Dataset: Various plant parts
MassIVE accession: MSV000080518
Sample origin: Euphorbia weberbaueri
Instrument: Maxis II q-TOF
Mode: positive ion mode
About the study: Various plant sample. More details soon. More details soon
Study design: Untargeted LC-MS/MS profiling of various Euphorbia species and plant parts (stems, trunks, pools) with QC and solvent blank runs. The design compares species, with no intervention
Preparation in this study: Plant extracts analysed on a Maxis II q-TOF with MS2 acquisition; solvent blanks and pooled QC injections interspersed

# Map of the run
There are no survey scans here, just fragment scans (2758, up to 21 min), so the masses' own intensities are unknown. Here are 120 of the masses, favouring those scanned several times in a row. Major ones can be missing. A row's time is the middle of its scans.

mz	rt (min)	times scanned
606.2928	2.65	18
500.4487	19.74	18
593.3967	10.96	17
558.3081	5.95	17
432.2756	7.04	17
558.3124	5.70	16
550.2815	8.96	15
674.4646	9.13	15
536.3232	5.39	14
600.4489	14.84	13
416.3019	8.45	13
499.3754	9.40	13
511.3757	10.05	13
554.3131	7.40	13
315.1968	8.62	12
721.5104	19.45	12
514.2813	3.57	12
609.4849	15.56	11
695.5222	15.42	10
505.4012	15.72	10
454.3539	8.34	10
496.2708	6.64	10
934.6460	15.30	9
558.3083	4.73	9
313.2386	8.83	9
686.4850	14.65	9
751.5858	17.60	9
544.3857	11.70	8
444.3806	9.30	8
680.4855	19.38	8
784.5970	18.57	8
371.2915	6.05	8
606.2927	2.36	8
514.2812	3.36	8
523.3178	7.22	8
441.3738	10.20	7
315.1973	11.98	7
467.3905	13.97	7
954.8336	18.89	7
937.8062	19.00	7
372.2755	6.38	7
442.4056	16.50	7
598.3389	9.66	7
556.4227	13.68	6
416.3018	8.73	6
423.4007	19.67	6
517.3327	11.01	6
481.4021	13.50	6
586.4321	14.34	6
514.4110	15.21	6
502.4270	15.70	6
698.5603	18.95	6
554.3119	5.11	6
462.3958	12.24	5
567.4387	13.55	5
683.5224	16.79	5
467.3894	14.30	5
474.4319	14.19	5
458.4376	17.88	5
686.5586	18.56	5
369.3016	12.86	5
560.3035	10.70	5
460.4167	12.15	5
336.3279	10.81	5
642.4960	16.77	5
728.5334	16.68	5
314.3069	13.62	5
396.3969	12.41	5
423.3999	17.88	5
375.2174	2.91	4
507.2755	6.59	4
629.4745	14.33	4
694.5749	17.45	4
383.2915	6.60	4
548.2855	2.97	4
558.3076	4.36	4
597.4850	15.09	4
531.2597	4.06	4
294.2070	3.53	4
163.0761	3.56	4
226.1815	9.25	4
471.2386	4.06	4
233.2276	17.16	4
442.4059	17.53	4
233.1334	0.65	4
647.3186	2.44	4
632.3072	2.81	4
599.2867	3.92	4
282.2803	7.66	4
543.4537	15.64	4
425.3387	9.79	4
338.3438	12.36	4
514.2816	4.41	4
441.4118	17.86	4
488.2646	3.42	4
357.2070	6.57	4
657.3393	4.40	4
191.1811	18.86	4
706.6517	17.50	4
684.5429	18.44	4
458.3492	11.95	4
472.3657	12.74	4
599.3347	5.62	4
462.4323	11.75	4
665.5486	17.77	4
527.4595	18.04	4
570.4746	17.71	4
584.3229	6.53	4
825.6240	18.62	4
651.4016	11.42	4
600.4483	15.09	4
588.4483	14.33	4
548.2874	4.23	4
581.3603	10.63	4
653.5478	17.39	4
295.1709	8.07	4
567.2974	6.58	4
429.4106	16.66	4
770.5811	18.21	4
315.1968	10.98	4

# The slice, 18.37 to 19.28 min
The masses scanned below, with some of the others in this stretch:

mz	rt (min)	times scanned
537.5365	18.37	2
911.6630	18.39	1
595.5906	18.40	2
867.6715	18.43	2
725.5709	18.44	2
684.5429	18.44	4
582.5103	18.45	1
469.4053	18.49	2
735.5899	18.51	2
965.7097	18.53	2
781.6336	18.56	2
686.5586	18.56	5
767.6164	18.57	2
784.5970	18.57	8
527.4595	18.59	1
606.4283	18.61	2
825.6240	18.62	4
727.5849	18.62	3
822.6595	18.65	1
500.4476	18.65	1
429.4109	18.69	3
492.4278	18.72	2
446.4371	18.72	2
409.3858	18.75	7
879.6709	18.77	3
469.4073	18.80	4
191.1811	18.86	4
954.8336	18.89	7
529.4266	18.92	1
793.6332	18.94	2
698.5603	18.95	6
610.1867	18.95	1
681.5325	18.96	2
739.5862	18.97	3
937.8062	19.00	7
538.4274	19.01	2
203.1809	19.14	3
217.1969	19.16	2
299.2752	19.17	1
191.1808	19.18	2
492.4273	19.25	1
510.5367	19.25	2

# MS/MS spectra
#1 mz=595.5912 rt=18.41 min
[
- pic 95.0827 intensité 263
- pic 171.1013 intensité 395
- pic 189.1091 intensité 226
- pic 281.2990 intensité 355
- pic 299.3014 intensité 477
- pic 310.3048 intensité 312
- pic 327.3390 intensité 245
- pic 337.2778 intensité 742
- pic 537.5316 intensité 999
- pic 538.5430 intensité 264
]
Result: No formula scored well. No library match.

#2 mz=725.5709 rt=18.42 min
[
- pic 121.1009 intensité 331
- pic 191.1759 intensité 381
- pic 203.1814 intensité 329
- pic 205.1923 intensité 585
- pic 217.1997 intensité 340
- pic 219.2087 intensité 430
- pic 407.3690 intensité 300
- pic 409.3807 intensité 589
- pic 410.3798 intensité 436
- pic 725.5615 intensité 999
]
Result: No formula scored well. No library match.

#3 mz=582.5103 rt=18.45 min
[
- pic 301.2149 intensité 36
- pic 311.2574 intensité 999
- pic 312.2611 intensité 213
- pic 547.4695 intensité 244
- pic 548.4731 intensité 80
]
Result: Lipid: DG 16:1_16:1 (C35H64O5, [M+NH4]+).
Peak formulas, by exact mass: 547.4695 C35H63O4+ (H2O + NH3 lost); 311.2574 C19H35O3+

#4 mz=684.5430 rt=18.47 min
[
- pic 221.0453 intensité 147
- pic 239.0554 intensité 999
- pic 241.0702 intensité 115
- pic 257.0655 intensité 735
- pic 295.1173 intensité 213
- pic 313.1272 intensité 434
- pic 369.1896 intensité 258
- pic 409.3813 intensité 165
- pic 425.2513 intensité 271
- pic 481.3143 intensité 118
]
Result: Tentative composition C39H74NO8+.
Peak formulas, by exact mass: 369.1896 C19H29O7+; 313.1272 C15H21O7+; 295.1173 C15H19O6+; 257.0655 C11H13O7+; 241.0702 C11H13O6+; 239.0554 C11H11O6+; 221.0453 C11H9O5+

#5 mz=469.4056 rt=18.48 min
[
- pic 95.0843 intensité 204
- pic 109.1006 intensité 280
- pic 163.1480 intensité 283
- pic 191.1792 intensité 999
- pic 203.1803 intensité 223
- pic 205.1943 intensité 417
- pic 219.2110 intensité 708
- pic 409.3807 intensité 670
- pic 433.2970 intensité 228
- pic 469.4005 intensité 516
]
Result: Ion C32H53O2+, likely [M+H]+ of C32H52O2; structure open.
Candidates for C32H52O2 [M+H]+, with the chance of each: beta-amyrin acetate, CC(=O)OC1CCC2(C)C(CCC3(C)C2CC=C2C4CC(C)(C)CCC4(C)CCC23C)C1(C)C, p=0.07; CC(=O)OC1CCC2(C)C(CCC3(C)C2CC=C2C4C(C)C(C)CCC4(C)CCC23C)C1(C)C, p=0.07; not listed, p=0.86
Peak formulas, by exact mass: 469.4005 C32H53O2+ (precursor); 409.3807 C30H49+ (C2H4O2 lost); 219.2110 C16H27+; 205.1943 C15H25+; 203.1803 C15H23+; 191.1792 C14H23+; 163.1480 C12H19+; 109.1006 C8H13+; 95.0843 C7H11+

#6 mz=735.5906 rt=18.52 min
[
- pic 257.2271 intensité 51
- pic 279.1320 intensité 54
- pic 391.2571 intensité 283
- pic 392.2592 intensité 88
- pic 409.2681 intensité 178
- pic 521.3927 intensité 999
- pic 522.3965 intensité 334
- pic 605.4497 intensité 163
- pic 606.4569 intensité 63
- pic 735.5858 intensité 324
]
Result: Tentative composition C43H79N2O7+.
Peak formulas, by exact mass: 735.5858 C43H79N2O7+ (precursor); 605.4497 C35H61N2O6+; 521.3927 C30H53N2O5+; 409.2681 C22H37N2O5+; 391.2571 C22H35N2O4+; 279.1320 C14H19N2O4+; 257.2271 C19H29+

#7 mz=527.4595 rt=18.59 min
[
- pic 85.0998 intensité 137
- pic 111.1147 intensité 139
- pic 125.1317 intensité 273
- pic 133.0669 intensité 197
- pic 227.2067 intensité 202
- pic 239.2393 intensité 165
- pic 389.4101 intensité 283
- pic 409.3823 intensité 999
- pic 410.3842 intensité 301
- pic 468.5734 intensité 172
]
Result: Tentative composition C34H59N2O2+. Another ion of the same compound would help confirm this.

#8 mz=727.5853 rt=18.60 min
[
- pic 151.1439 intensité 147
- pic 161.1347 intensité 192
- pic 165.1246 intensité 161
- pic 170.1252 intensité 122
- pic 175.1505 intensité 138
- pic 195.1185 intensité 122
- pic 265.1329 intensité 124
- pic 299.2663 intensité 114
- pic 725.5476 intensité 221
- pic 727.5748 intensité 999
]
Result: Tentative composition C46H79O6+. Another ion of the same compound would help confirm this. Some main peaks are unassigned, so the spectrum may be mixed.

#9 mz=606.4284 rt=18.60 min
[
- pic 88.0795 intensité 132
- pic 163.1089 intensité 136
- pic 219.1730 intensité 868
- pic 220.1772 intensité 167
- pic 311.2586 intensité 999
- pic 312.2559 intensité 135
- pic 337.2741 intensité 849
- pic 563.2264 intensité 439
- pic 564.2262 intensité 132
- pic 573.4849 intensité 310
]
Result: No formula scored well. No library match.

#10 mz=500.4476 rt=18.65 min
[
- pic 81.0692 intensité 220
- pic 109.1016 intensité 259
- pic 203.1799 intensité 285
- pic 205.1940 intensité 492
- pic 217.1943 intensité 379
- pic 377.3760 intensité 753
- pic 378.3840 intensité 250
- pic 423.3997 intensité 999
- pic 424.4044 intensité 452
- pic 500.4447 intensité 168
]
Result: Ion C33H58NO2+, likely [M+NH4]+ of C33H54O2; structure open.
Peak formulas, by exact mass: 500.4447 C33H58NO2+ (precursor); 423.3997 C31H51+ (C2H7NO2 lost); 377.3760 C26H49O+; 217.1943 C16H25+; 205.1940 C15H25+; 203.1799 C15H23+; 109.1016 C8H13+; 81.0692 C6H9+

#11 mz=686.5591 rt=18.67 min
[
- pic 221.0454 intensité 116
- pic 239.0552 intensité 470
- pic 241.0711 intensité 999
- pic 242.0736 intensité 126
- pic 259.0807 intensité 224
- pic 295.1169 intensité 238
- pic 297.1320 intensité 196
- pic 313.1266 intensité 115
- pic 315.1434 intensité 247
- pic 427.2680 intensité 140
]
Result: Tentative composition C39H76NO8+.
Peak formulas, by exact mass: 315.1434 C15H23O7+; 313.1266 C15H21O7+; 297.1320 C15H21O6+; 295.1169 C15H19O6+; 259.0807 C11H15O7+; 241.0711 C11H13O6+; 239.0552 C11H11O6+; 221.0454 C11H9O5+

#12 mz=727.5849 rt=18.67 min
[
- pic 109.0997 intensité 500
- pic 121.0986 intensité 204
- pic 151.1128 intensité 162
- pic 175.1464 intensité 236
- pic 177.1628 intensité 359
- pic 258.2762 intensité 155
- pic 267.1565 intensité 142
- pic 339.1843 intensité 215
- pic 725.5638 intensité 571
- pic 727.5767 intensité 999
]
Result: Tentative composition C46H79O6+. Another ion of the same compound would help confirm this.

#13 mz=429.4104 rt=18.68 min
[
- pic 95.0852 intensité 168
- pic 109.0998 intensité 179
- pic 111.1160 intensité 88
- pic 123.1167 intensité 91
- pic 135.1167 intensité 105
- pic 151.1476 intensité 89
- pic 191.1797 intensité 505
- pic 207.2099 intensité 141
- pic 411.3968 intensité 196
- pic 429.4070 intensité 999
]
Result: The ion is C30H53O+.
Peak formulas, by exact mass: 429.4070 C30H53O+ (precursor); 411.3968 C30H51+ (H2O lost); 207.2099 C15H27+; 191.1797 C14H23+; 151.1476 C11H19+; 135.1167 C10H15+; 123.1167 C9H15+; 111.1160 C8H15+; 109.0998 C8H13+; 95.0852 C7H11+

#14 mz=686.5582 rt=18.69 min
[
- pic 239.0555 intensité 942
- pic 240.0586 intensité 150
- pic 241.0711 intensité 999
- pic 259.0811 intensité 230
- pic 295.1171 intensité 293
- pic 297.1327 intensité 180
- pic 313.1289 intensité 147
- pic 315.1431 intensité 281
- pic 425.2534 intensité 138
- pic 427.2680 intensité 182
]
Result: Tentative composition C39H76NO8+.
Peak formulas, by exact mass: 315.1431 C15H23O7+; 313.1289 C15H21O7+; 297.1327 C15H21O6+; 295.1171 C15H19O6+; 259.0811 C11H15O7+; 241.0711 C11H13O6+; 239.0555 C11H11O6+

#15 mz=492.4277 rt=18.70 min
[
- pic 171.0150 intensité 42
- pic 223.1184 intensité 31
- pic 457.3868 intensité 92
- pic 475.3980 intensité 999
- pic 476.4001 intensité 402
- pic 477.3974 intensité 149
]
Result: Mass differences fit NH3 to 475.3980. No formula scored well. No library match.

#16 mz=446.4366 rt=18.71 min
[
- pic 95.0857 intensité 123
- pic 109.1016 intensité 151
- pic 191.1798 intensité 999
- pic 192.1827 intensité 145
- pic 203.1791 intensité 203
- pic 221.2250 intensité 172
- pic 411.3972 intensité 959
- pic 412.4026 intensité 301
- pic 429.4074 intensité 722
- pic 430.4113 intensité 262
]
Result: Ion C30H56NO+, likely [M+NH4]+ of C30H52O; structure open.
Peak formulas, by exact mass: 429.4074 C30H53O+ (NH3 lost); 411.3972 C30H51+ (H2O + NH3 lost); 221.2250 C16H29+; 203.1791 C15H23+; 191.1798 C14H23+; 109.1016 C8H13+; 95.0857 C7H11+

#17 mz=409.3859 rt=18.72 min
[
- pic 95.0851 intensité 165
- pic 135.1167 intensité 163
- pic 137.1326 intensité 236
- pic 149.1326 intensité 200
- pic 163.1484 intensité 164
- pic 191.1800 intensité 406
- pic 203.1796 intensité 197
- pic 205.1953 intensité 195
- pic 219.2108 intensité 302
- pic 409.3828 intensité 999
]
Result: Tentative composition C30H49+. This scan alone may not settle the call.
Peak formulas, by exact mass: 409.3828 C30H49+ (precursor); 219.2108 C16H27+; 205.1953 C15H25+; 203.1796 C15H23+; 191.1800 C14H23+; 163.1484 C12H19+; 149.1326 C11H17+; 137.1326 C10H17+; 135.1167 C10H15+; 95.0851 C7H11+

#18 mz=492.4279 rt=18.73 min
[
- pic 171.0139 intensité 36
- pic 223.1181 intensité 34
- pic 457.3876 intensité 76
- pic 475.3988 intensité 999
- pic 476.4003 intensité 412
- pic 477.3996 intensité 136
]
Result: Mass differences fit NH3 to 475.3988. No formula scored well. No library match.

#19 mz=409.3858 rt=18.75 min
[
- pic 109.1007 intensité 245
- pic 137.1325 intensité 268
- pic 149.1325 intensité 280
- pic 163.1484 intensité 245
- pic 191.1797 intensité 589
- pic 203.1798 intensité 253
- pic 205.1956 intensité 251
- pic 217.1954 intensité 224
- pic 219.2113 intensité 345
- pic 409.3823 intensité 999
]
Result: Tentative composition C30H49+. This scan alone may not settle the call.
Peak formulas, by exact mass: 409.3823 C30H49+ (precursor); 219.2113 C16H27+; 217.1954 C16H25+; 205.1956 C15H25+; 203.1798 C15H23+; 191.1797 C14H23+; 163.1484 C12H19+; 149.1325 C11H17+; 137.1325 C10H17+; 109.1007 C8H13+

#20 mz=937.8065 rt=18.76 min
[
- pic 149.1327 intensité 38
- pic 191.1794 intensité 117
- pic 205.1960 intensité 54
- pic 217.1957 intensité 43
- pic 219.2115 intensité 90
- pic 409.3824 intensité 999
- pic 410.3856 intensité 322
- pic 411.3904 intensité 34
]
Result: Tentative composition C64H105O4+.
Candidates for C32H52O2 [2M+H]+, with the chance of each: CC(=O)OC1CCC2(C)C(CCC3(C)C2CC=C2C4C(C)C(C)CCC4(C)CCC23C)C1(C)C, p=0.09; beta-amyrin acetate, CC(=O)OC1CCC2(C)C(CCC3(C)C2CC=C2C4CC(C)(C)CCC4(C)CCC23C)C1(C)C, p=0.06; not listed, p=0.85
Peak formulas, by exact mass: 409.3824 C30H49+; 219.2115 C16H27+; 217.1957 C16H25+; 205.1960 C15H25+; 191.1794 C14H23+

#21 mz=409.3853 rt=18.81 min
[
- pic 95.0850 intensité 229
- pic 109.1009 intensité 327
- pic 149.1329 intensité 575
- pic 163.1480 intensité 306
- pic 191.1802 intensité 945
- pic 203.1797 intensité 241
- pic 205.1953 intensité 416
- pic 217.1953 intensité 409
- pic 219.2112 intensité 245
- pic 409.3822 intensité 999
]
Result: The ion is C30H49+. This scan alone may not settle the call.
Peak formulas, by exact mass: 409.3822 C30H49+ (precursor); 219.2112 C16H27+; 217.1953 C16H25+; 205.1953 C15H25+; 203.1797 C15H23+; 191.1802 C14H23+; 163.1480 C12H19+; 149.1329 C11H17+; 109.1009 C8H13+; 95.0850 C7H11+

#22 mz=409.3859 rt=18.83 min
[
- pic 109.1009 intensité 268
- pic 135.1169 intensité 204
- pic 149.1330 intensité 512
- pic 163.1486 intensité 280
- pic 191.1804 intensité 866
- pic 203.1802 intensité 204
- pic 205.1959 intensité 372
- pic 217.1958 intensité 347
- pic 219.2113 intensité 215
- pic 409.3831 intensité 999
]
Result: The ion is C30H49+. This scan alone may not settle the call.
Peak formulas, by exact mass: 409.3831 C30H49+ (precursor); 219.2113 C16H27+; 217.1958 C16H25+; 205.1959 C15H25+; 203.1802 C15H23+; 191.1804 C14H23+; 163.1486 C12H19+; 149.1330 C11H17+; 135.1169 C10H15+; 109.1009 C8H13+

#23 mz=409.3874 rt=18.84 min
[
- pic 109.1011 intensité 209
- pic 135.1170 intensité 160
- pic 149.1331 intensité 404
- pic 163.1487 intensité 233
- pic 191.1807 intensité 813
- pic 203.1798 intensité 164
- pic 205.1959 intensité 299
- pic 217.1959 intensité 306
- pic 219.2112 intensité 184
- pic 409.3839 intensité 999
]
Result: Tentative composition C30H49+. This scan alone may not settle the call.
Peak formulas, by exact mass: 409.3839 C30H49+ (precursor); 219.2112 C16H27+; 217.1959 C16H25+; 205.1959 C15H25+; 203.1798 C15H23+; 191.1807 C14H23+; 163.1487 C12H19+; 149.1331 C11H17+; 135.1170 C10H15+; 109.1011 C8H13+

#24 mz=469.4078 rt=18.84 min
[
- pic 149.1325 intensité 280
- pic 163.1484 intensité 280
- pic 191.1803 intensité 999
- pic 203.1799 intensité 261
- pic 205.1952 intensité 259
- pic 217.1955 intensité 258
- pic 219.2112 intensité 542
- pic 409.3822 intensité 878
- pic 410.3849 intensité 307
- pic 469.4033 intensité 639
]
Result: The ion is C32H53O2+. This scan alone may not settle the call.
Peak formulas, by exact mass: 469.4033 C32H53O2+ (precursor); 409.3822 C30H49+ (C2H4O2 lost); 219.2112 C16H27+; 217.1955 C16H25+; 205.1952 C15H25+; 203.1799 C15H23+; 191.1803 C14H23+; 163.1484 C12H19+; 149.1325 C11H17+

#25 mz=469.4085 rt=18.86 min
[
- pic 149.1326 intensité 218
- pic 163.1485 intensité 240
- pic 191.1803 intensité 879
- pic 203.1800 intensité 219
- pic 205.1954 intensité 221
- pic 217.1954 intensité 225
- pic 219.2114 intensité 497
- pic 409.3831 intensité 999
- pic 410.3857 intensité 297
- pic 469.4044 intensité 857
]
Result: The ion is C32H53O2+. Class: Prenol lipids. This scan alone may not settle the call.
Peak formulas, by exact mass: 469.4044 C32H53O2+ (precursor); 409.3831 C30H49+ (C2H4O2 lost); 219.2114 C16H27+; 217.1954 C16H25+; 205.1954 C15H25+; 203.1800 C15H23+; 191.1803 C14H23+; 163.1485 C12H19+; 149.1326 C11H17+

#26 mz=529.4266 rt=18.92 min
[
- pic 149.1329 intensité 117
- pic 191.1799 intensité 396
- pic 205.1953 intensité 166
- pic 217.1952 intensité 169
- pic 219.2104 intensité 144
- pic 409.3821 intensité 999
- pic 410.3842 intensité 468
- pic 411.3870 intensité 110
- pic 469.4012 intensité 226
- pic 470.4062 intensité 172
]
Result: The ion is C34H57O4+.
Peak formulas, by exact mass: 469.4012 C32H53O2+ (C2H4O2 lost); 409.3821 C30H49+; 219.2104 C16H27+; 217.1952 C16H25+; 205.1953 C15H25+; 191.1799 C14H23+; 149.1329 C11H17+

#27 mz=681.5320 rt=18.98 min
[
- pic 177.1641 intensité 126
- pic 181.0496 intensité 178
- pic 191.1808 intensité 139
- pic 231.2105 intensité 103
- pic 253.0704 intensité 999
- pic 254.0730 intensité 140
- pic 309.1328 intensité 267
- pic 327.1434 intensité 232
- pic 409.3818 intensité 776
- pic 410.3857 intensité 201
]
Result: Tentative composition C40H73O8+. Another ion of the same compound would help confirm this.
Peak formulas, by exact mass: 327.1434 C16H23O7+; 309.1328 C16H21O6+; 253.0704 C12H13O6+; 231.2105 C17H27+; 191.1808 C14H23+; 181.0496 C9H9O4+; 177.1641 C13H21+

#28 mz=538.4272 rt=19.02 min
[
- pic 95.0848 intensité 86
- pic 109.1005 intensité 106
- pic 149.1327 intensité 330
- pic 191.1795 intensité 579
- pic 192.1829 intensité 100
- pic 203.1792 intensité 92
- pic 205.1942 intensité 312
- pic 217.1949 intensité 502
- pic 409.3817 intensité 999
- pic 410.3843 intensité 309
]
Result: Ion C35H56NO3+, likely [M+NH4]+ of C35H52O3; structure open.
Peak formulas, by exact mass: 409.3817 C30H49+; 217.1949 C16H25+; 205.1942 C15H25+; 203.1792 C15H23+; 191.1795 C14H23+; 149.1327 C11H17+; 109.1005 C8H13+; 95.0848 C7H11+

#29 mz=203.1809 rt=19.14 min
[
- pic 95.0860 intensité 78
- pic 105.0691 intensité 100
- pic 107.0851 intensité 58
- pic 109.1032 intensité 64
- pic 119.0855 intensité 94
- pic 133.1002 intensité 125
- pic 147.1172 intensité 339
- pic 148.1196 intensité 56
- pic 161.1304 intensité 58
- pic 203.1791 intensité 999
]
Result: The ion is C15H23+.
Peak formulas, by exact mass: 203.1791 C15H23+ (precursor); 161.1304 C12H17+ (C3H6 lost); 147.1172 C11H15+ (C4H8 lost); 133.1002 C10H13+ (C5H10 lost); 119.0855 C9H11+ (C6H12 lost); 107.0851 C8H11+ (C7H12 lost); 105.0691 C8H9+ (C7H14 lost); 95.0860 C7H11+

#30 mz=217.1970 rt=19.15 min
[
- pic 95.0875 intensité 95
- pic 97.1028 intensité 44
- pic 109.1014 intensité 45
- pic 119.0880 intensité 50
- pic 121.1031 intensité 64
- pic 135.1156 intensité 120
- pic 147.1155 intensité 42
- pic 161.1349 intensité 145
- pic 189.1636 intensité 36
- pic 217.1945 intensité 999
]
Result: Tentative composition C16H25+. This scan alone may not settle the call.

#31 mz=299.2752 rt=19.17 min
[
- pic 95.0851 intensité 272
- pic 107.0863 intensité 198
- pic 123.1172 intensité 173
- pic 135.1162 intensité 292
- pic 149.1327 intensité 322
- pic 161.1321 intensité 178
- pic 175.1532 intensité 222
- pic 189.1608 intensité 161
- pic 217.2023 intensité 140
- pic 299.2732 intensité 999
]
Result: Tentative composition C22H35+. This scan alone may not settle the call.

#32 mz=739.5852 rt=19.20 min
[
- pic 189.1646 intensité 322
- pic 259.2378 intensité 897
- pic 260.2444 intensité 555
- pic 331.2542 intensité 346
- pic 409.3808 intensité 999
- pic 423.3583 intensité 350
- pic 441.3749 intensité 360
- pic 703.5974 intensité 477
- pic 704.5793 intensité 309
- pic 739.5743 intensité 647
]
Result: Tentative composition C42H79N2O8+. Another ion of the same compound would help confirm this.
Peak formulas, by exact mass: 739.5743 C42H79N2O8+ (precursor); 423.3583 C25H47N2O3+; 409.3808 C25H49N2O2+; 259.2378 C14H31N2O2+; 189.1646 C14H21+

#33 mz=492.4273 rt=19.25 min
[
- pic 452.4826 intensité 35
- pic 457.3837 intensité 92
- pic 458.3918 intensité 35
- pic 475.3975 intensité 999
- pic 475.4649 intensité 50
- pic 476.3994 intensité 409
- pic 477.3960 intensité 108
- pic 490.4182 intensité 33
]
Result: Mass differences fit NH3 to 475.3975. No formula scored well. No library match.

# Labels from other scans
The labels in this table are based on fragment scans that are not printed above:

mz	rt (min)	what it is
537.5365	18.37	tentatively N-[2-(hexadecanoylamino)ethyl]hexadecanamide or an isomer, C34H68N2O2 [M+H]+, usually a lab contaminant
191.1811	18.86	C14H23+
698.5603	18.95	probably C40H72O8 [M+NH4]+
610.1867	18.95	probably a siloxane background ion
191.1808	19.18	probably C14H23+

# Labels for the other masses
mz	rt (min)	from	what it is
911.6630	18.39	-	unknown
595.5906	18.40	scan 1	unknown
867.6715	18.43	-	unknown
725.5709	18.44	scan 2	unknown
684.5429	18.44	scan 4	tentatively C39H74NO8+
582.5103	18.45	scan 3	DG 16:1_16:1, C35H64O5 [M+NH4]+
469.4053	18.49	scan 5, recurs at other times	probably C32H52O2 [M+H]+ (perhaps background, or a peak's tail)
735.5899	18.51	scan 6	tentatively C43H79N2O7+
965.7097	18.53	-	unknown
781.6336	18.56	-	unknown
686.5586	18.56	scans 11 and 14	tentatively C39H76NO8+
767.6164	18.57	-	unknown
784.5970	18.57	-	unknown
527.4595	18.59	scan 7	tentatively C34H59N2O2+
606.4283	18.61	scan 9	unknown
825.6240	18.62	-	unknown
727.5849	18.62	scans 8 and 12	tentatively C46H79O6+ (the spectrum may be mixed)
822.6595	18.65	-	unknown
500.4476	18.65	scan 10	probably C33H54O2 [M+NH4]+
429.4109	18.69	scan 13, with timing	probably [M+H]+ of the molecule that gives 446.4371 (C30H52O)
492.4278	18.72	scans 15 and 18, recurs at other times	unknown (perhaps background, or a peak's tail)
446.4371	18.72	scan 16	probably C30H52O [M+NH4]+
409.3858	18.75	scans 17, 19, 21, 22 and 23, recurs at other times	tentatively C30H49+ (perhaps background, or a peak's tail)
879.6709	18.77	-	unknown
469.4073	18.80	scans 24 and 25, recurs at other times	probably C32H53O2+ (perhaps background, or a peak's tail)
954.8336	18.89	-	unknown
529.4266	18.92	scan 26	C34H57O4+
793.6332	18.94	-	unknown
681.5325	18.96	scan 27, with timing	probably [M+H]+ of the molecule that gives 698.5603 (C40H72O8)
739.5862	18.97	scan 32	tentatively C42H79N2O8+
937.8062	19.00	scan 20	tentatively C64H105O4+
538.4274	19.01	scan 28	probably C35H52O3 [M+NH4]+
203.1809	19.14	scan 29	C15H23+
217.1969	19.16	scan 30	tentatively C16H25+
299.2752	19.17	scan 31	tentatively C22H35+
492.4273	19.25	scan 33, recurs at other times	unknown (perhaps background, or a peak's tail)
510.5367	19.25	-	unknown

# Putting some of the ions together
- At 18.72 min, 2 masses probably come from one molecule, C30H52O: 446.4371 [M+NH4]+ and 429.4109 [M+H]+.
- At 18.95 min, 2 masses probably come from one molecule, C40H72O8: 698.5603 [M+NH4]+ and 681.5325 [M+H]+.